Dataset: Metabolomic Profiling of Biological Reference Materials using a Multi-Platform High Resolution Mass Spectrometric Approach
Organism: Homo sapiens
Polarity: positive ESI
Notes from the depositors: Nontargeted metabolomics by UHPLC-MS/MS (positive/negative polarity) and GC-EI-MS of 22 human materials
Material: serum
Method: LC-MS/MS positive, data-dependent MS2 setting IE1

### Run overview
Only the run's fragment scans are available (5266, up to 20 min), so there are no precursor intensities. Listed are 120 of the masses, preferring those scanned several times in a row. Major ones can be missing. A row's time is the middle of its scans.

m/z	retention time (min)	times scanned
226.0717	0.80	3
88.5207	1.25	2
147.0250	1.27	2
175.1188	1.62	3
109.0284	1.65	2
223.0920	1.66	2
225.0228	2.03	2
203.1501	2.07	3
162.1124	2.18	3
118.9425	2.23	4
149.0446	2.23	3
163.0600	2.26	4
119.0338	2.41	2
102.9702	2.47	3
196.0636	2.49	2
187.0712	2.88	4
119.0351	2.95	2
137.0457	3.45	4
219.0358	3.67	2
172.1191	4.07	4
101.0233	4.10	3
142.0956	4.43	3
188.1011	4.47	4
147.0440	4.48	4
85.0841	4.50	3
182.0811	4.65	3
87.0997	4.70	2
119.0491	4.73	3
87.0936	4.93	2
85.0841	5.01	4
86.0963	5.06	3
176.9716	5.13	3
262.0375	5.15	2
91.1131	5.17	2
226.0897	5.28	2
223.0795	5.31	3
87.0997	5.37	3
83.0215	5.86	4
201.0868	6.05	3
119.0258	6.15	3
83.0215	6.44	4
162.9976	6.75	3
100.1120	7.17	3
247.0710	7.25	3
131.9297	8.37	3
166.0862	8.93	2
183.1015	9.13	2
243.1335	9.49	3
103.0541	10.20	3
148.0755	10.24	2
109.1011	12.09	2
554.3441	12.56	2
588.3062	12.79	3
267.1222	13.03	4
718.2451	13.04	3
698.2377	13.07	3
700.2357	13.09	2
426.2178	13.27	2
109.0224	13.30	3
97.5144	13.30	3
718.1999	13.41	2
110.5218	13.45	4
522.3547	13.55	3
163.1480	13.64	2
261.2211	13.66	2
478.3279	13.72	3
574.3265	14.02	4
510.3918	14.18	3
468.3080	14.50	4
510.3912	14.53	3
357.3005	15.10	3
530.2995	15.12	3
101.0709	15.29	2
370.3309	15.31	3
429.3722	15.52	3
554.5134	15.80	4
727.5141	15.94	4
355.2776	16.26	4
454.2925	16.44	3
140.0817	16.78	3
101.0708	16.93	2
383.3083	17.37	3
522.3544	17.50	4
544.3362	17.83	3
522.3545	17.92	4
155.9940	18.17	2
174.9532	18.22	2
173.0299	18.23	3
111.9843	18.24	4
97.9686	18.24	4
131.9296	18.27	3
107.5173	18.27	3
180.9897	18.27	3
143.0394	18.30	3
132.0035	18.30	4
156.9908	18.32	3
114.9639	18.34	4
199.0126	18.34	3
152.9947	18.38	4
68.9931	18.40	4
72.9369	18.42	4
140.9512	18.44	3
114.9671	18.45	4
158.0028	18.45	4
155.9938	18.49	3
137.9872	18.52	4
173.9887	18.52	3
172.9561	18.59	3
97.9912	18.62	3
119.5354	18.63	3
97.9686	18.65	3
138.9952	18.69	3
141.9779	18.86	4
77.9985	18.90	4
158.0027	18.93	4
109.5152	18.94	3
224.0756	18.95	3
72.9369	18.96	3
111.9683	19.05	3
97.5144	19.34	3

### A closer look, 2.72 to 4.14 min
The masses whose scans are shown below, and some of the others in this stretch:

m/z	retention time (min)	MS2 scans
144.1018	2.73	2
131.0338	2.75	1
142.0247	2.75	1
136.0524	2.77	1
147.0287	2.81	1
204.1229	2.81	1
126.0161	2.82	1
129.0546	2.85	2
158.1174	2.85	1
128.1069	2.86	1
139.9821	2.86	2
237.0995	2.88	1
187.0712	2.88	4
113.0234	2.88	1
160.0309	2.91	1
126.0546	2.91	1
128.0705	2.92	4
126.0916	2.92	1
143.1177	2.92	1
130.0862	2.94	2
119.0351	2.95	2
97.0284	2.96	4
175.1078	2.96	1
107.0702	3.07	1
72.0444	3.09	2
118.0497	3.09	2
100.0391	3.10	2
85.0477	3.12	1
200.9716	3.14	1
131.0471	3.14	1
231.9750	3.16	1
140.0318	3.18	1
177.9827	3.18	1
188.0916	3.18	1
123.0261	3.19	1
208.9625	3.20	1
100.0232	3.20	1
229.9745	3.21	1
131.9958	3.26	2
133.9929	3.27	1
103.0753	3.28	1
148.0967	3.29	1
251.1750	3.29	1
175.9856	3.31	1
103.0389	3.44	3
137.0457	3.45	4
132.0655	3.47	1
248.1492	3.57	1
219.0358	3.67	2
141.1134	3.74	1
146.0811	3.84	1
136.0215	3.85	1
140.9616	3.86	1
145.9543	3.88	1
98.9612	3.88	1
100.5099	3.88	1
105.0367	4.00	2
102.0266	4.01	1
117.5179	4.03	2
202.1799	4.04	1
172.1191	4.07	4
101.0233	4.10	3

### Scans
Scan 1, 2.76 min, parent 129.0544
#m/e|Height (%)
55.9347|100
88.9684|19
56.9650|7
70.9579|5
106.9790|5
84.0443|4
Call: Best ion formula, uncertain: C6H9O3+. Some main peaks are unassigned, so the spectrum may be mixed.

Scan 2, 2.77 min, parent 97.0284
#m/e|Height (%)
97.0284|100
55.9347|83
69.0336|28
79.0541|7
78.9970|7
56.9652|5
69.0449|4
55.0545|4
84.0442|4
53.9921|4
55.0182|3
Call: Best ion formula, uncertain: C5H5O2+.

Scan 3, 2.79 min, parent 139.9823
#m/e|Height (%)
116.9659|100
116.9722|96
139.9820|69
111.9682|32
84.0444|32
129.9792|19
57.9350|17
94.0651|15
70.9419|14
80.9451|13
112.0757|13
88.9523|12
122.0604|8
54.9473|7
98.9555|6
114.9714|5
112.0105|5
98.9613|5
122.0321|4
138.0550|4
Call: Likely inorganic or metal-containing ion. (p = 0.80)

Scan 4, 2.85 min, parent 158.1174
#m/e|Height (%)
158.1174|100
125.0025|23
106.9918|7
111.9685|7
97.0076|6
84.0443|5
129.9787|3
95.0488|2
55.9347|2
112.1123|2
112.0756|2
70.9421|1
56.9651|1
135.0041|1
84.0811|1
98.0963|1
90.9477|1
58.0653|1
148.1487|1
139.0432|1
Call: Best ion formula, uncertain: C8H16NO2+. This scan alone may not settle the call.

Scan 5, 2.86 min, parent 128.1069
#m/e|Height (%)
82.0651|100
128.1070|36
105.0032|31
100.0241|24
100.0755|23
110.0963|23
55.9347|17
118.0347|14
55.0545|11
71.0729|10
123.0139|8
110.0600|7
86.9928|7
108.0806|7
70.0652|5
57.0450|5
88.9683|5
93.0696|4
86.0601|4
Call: Ion formula C7H14NO+; adduct and structure open. (p = 0.99).
Chance of each structure for C7H13NO [M+H]+:
- 3-imino-5-methylhexan-2-one, CC(=O)C(=N)CC(C)C, p=11%
- 1-(pyrrolidin-1-yl)propan-2-one, CC(=O)CN1CCCC1, p=3%
- other, p=86%
Peak formulas, by exact mass:
- 55.0545 = C4H7+ (C3H7NO lost)
- 70.0652 = C4H8N+ (C3H6O lost)
- 82.0651 = C5H8N+ (C2H6O lost)
- 86.0601 = C4H8NO+ (C3H6 lost)
- 93.0696 = C7H9+ (H2O + NH3 lost)
- 100.0755 = C5H10NO+ (C2H4 lost)
- 110.0963 = C7H12N+ (H2O lost)
- 128.1070 = C7H14NO+ (precursor)

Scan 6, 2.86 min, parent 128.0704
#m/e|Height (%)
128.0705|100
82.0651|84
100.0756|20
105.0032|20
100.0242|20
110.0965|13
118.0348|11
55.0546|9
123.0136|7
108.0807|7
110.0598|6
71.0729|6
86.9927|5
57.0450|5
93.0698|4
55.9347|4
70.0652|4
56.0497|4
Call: Ion formula C6H10NO2+; adduct and structure open. This scan alone may not settle the call. (p = 0.95).
Peak formulas, by exact mass:
- 55.0546 = C4H7+ (C2H3NO2 lost)
- 56.0497 = C3H6N+ (C3H4O2 lost)
- 70.0652 = C4H8N+ (C2H2O2 lost)
- 82.0651 = C5H8N+ (CH2O2 lost)
- 100.0756 = C5H10NO+ (CO lost)
- 110.0598 = C6H8NO+ (H2O lost)
- 128.0705 = C6H10NO2+ (precursor)

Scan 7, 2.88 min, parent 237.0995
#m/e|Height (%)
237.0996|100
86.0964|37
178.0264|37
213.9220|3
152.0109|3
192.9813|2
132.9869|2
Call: Neutral losses: C3H9N to 178.0264. Fragments with one fitting formula: 86.0964 C5H12N+. Formula: undetermined. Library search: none.

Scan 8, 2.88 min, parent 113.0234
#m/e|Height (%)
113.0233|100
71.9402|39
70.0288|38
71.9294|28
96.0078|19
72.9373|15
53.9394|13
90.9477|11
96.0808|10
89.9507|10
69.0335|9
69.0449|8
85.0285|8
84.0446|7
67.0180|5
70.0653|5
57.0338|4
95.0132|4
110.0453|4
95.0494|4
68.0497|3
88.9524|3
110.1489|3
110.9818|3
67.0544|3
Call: Neutral losses: CO to 85.0285, CO2 to 69.0335, CH2O2 to 67.0180. Fragments with one fitting formula: 95.0132 C5H3O2+, 85.0285 C4H5O2+, 69.0335 C4H5O+, 67.0180 C4H3O+, 57.0338 C3H5O+. Formula: undetermined. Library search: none.

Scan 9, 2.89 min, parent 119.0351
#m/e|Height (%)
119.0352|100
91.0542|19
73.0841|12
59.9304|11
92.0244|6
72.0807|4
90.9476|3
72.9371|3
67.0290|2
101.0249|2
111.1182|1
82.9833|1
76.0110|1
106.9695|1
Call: Ion formula C5H3N4+; adduct and structure open. This ion alone may not settle the call.

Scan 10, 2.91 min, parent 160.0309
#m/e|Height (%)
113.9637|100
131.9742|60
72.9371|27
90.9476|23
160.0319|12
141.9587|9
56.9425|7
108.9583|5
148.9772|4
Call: Likely inorganic or metal-containing ion. (p = 0.80)

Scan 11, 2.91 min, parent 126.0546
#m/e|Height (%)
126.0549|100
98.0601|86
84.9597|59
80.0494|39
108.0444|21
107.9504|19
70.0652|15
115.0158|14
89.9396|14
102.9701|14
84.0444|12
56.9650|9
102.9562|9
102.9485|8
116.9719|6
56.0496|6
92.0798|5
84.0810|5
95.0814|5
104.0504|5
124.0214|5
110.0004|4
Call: Ion formula C6H8NO2+; adduct and structure open. (p = 0.95).
Peak formulas, by exact mass:
- 56.0496 = C3H6N+ (C3H2O2 lost)
- 70.0652 = C4H8N+ (C2O2 lost)
- 80.0494 = C5H6N+ (CH2O2 lost)
- 84.0444 = C4H6NO+ (C2H2O lost)
- 98.0601 = C5H8NO+ (CO lost)
- 108.0444 = C6H6NO+ (H2O lost)
- 126.0549 = C6H8NO2+ (precursor)

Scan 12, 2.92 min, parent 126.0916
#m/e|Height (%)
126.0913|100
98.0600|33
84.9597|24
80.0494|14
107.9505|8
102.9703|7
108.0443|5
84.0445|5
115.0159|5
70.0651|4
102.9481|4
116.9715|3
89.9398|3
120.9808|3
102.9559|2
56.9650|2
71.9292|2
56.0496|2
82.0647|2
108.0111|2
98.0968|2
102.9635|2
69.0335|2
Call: Best ion formula, uncertain: C7H12NO+.

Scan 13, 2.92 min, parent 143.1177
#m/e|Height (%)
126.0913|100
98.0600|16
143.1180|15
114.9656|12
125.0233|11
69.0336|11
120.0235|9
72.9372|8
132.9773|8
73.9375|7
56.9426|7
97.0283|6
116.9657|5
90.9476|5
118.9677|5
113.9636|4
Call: Ion formula C7H15N2O+; adduct and structure open. (p = 1.00).
Chance of each structure for C7H14N2O [M+H]+:
- N-(3-aminopropyl)-2-methylprop-2-enamide, C=C(C)C(=O)NCCCN, p=8%
- N-(3-aminopropyl)cyclopropanecarboxamide, NCCCNC(=O)C1CC1, p=6%
- other, p=86%
Peak formulas, by exact mass:
- 69.0336 = C4H5O+ (C3H10N2 lost)
- 98.0600 = C5H8NO+ (C2H7N lost)
- 126.0913 = C7H12NO+ (NH3 lost)
- 143.1180 = C7H15N2O+ (precursor)

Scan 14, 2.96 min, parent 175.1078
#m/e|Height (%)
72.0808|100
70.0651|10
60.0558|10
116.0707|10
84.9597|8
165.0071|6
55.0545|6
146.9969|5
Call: C7H15N2O3+; most likely C7H14N2O3 as [M+H]+. No structure assigned. (p = 0.97).
Chance of each structure for C7H14N2O3 [M+H]+:
- val-gly, CC(C)C(N)C(=O)NCC(=O)O, p=27%
- Gly-Val, CC(C)C(NC(=O)CN)C(=O)O, p=14%
- other, p=59%
Peak formulas, by exact mass:
- 55.0545 = C4H7+
- 70.0651 = C4H8N+
- 72.0808 = C4H10N+
- 116.0707 = C5H10NO2+ (C2H5NO lost)

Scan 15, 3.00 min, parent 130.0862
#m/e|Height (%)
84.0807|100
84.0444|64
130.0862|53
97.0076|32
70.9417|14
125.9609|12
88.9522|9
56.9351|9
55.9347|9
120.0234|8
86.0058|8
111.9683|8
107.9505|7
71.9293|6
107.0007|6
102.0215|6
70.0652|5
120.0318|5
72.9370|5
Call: Ion formula C6H12NO2+; adduct and structure open. (p = 1.00).
Peak formulas, by exact mass:
- 70.0652 = C4H8N+ (C2H4O2 lost)
- 84.0444 = C4H6NO+ (C2H6O lost)
- 84.0807 = C5H10N+ (CH2O2 lost)
- 130.0862 = C6H12NO2+ (precursor)

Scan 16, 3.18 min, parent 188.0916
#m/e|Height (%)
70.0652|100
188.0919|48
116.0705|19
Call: C8H14NO4+; most likely C8H13NO4 as [M+H]+. No structure assigned. (p = 0.91).
Peak formulas, by exact mass:
- 70.0652 = C4H8N+
- 116.0705 = C5H10NO2+ (C3H4O2 lost)
- 188.0919 = C8H14NO4+ (precursor)

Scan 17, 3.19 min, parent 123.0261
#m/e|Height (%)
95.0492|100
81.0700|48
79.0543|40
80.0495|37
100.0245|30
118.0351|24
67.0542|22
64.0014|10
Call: Formula: undetermined. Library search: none.

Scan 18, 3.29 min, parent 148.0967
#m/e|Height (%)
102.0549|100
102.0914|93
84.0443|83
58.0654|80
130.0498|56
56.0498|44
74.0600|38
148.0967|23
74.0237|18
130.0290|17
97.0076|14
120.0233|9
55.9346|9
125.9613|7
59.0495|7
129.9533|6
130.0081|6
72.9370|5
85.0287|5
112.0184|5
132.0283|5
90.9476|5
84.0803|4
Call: Ion formula C6H14NO3+; adduct and structure open. (p = 1.00). Class: Carboxylic acids and derivatives.
Peak formulas, by exact mass:
- 56.0498 = C3H6N+ (C3H8O3 lost)
- 58.0654 = C3H8N+ (C3H6O3 lost)
- 59.0495 = C3H7O+ (C3H7NO2 lost)
- 74.0237 = C2H4NO2+ (C4H10O lost)
- 74.0600 = C3H8NO+ (C3H6O2 lost)
- 84.0443 = C4H6NO+
- 84.0803 = C5H10N+ (CH2O2 + H2O lost)
- 85.0287 = C4H5O2+
- 102.0549 = C4H8NO2+ (C2H6O lost)
- 102.0914 = C5H12NO+ (CH2O2 lost)
- 148.0967 = C6H14NO3+ (precursor)

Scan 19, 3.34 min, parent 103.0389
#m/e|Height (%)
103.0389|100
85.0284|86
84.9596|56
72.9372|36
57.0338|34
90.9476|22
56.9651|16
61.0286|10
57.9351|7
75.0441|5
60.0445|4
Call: C4H7O3+; most likely C4H6O3 as [M+H]+. No structure assigned. (p = 0.98).
Chance of each structure for C4H6O3 [M+H]+:
- Acetoacetic acid, CC(=O)CC(=O)O, p=9%
- O=C1CC(O)CO1, p=6%
- 3,4-dihydroxybut-3-en-2-one, CC(=O)C(O)=CO, p=5%
- other, p=80%
Peak formulas, by exact mass:
- 57.0338 = C3H5O+ (CH2O2 lost)
- 61.0286 = C2H5O2+ (C2H2O lost)
- 75.0441 = C3H7O2+ (CO lost)
- 85.0284 = C4H5O2+ (H2O lost)
- 103.0389 = C4H7O3+ (precursor)

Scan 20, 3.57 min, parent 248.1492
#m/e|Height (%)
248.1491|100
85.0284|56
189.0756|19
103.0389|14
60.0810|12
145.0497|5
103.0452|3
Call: acylcarnitine; CAR 4:0;O; C11H21NO5; [M+H]+. The places of the oxygens and of any double bond are not determined.
Peak formulas, by exact mass:
- 60.0810 = C3H10N+
- 85.0284 = C4H5O2+
- 103.0389 = C4H7O3+
- 145.0497 = C6H9O4+
- 189.0756 = C8H13O5+ (C3H9N lost)
- 248.1491 = C11H22NO5+ (precursor)

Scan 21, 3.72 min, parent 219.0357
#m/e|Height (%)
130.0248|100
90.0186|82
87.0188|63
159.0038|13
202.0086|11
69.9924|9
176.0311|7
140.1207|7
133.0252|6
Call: C5H7N4O6+; most likely C5H6N4O6 as [M+H]+. No structure assigned. (p = 0.84).
Chance of each structure for C5H6N4O6 [M+H]+:
- NC(=O)NC(=O)NC(=O)NC(=O)C(=O)O (in silico), p=14%
- other, p=86%
Peak formulas, by exact mass:
- 69.9924 = C2NO2+
- 87.0188 = C2H3N2O2+
- 90.0186 = C2H4NO3+
- 130.0248 = C3H4N3O3+ (C2H3NO3 lost)
- 133.0252 = C3H5N2O4+ (C2H2N2O2 lost)
- 159.0038 = C4H3N2O5+ (CH4N2O lost)
- 176.0311 = C4H6N3O5+ (HNCO lost)
- 202.0086 = C5H4N3O6+ (NH3 lost)

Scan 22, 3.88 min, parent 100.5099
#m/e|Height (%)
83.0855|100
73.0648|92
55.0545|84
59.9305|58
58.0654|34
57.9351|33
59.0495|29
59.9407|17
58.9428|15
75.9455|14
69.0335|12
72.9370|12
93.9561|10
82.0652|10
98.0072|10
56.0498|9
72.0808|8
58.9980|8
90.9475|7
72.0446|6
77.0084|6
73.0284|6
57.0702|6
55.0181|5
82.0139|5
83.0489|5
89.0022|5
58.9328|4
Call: Formula: undetermined. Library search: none.

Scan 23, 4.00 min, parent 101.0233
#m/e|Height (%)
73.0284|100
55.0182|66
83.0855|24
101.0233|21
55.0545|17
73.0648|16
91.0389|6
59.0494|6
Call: Ion formula C4H5O3+; adduct and structure open. (p = 1.00).
Peak formulas, by exact mass:
- 55.0182 = C3H3O+ (CH2O2 lost)
- 73.0284 = C3H5O2+ (CO lost)
- 101.0233 = C4H5O3+ (precursor)

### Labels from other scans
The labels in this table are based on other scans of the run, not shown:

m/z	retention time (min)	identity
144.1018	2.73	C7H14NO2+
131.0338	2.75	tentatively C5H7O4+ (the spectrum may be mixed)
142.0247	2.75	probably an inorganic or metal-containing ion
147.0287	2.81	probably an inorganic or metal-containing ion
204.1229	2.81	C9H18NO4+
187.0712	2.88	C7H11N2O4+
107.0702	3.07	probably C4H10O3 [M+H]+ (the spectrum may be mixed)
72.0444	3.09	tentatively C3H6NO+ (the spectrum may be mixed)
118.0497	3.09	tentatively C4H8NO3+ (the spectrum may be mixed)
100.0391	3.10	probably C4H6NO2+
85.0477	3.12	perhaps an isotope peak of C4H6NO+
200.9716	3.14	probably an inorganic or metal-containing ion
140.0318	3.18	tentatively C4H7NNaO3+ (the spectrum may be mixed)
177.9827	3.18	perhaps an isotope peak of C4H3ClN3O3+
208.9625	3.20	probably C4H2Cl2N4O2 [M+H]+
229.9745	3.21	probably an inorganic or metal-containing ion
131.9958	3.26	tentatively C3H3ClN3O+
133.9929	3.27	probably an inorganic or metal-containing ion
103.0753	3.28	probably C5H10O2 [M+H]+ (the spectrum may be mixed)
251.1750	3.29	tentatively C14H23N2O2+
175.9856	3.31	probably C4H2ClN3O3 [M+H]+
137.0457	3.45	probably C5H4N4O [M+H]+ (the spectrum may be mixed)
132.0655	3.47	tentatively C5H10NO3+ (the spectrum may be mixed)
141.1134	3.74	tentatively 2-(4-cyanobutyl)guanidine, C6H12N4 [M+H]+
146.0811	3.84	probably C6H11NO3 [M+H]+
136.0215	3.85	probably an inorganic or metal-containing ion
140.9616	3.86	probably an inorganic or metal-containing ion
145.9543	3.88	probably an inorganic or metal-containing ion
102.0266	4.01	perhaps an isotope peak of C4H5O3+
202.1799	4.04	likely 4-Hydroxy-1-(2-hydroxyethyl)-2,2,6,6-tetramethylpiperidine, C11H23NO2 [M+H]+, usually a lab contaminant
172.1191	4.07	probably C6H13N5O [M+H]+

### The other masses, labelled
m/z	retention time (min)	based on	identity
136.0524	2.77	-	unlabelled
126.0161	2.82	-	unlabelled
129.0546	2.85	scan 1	tentatively C6H9O3+ (the spectrum may be mixed)
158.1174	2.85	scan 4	tentatively C8H16NO2+
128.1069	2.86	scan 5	C7H14NO+
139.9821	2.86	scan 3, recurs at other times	probably an inorganic or metal-containing ion (perhaps background, or a peak's tail)
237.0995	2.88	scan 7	unlabelled
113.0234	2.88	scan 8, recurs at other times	unlabelled (perhaps background, or a peak's tail)
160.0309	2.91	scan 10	probably an inorganic or metal-containing ion
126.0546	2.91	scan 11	C6H8NO2+
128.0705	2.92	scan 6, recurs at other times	probably C6H10NO2+ (perhaps background, or a peak's tail)
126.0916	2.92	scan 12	tentatively C7H12NO+
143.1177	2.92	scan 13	C7H15N2O+
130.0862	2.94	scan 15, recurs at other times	C6H12NO2+ (perhaps background, or a peak's tail)
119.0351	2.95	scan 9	probably C5H3N4+
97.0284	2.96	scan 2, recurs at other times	tentatively C5H5O2+ (perhaps background, or a peak's tail)
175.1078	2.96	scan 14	probably C7H14N2O3 [M+H]+
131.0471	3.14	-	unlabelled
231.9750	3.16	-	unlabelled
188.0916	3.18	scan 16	probably C8H13NO4 [M+H]+
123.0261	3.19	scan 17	unlabelled
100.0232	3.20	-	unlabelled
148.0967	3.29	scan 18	C6H14NO3+
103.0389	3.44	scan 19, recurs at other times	probably C4H6O3 [M+H]+ (perhaps background, or a peak's tail)
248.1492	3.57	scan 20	CAR 4:0;O, C11H21NO5 [M+H]+
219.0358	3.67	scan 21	probably C5H6N4O6 [M+H]+
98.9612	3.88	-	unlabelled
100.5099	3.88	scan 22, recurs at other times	unlabelled (perhaps background, or a peak's tail)
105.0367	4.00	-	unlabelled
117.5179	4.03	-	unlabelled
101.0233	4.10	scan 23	C4H5O3+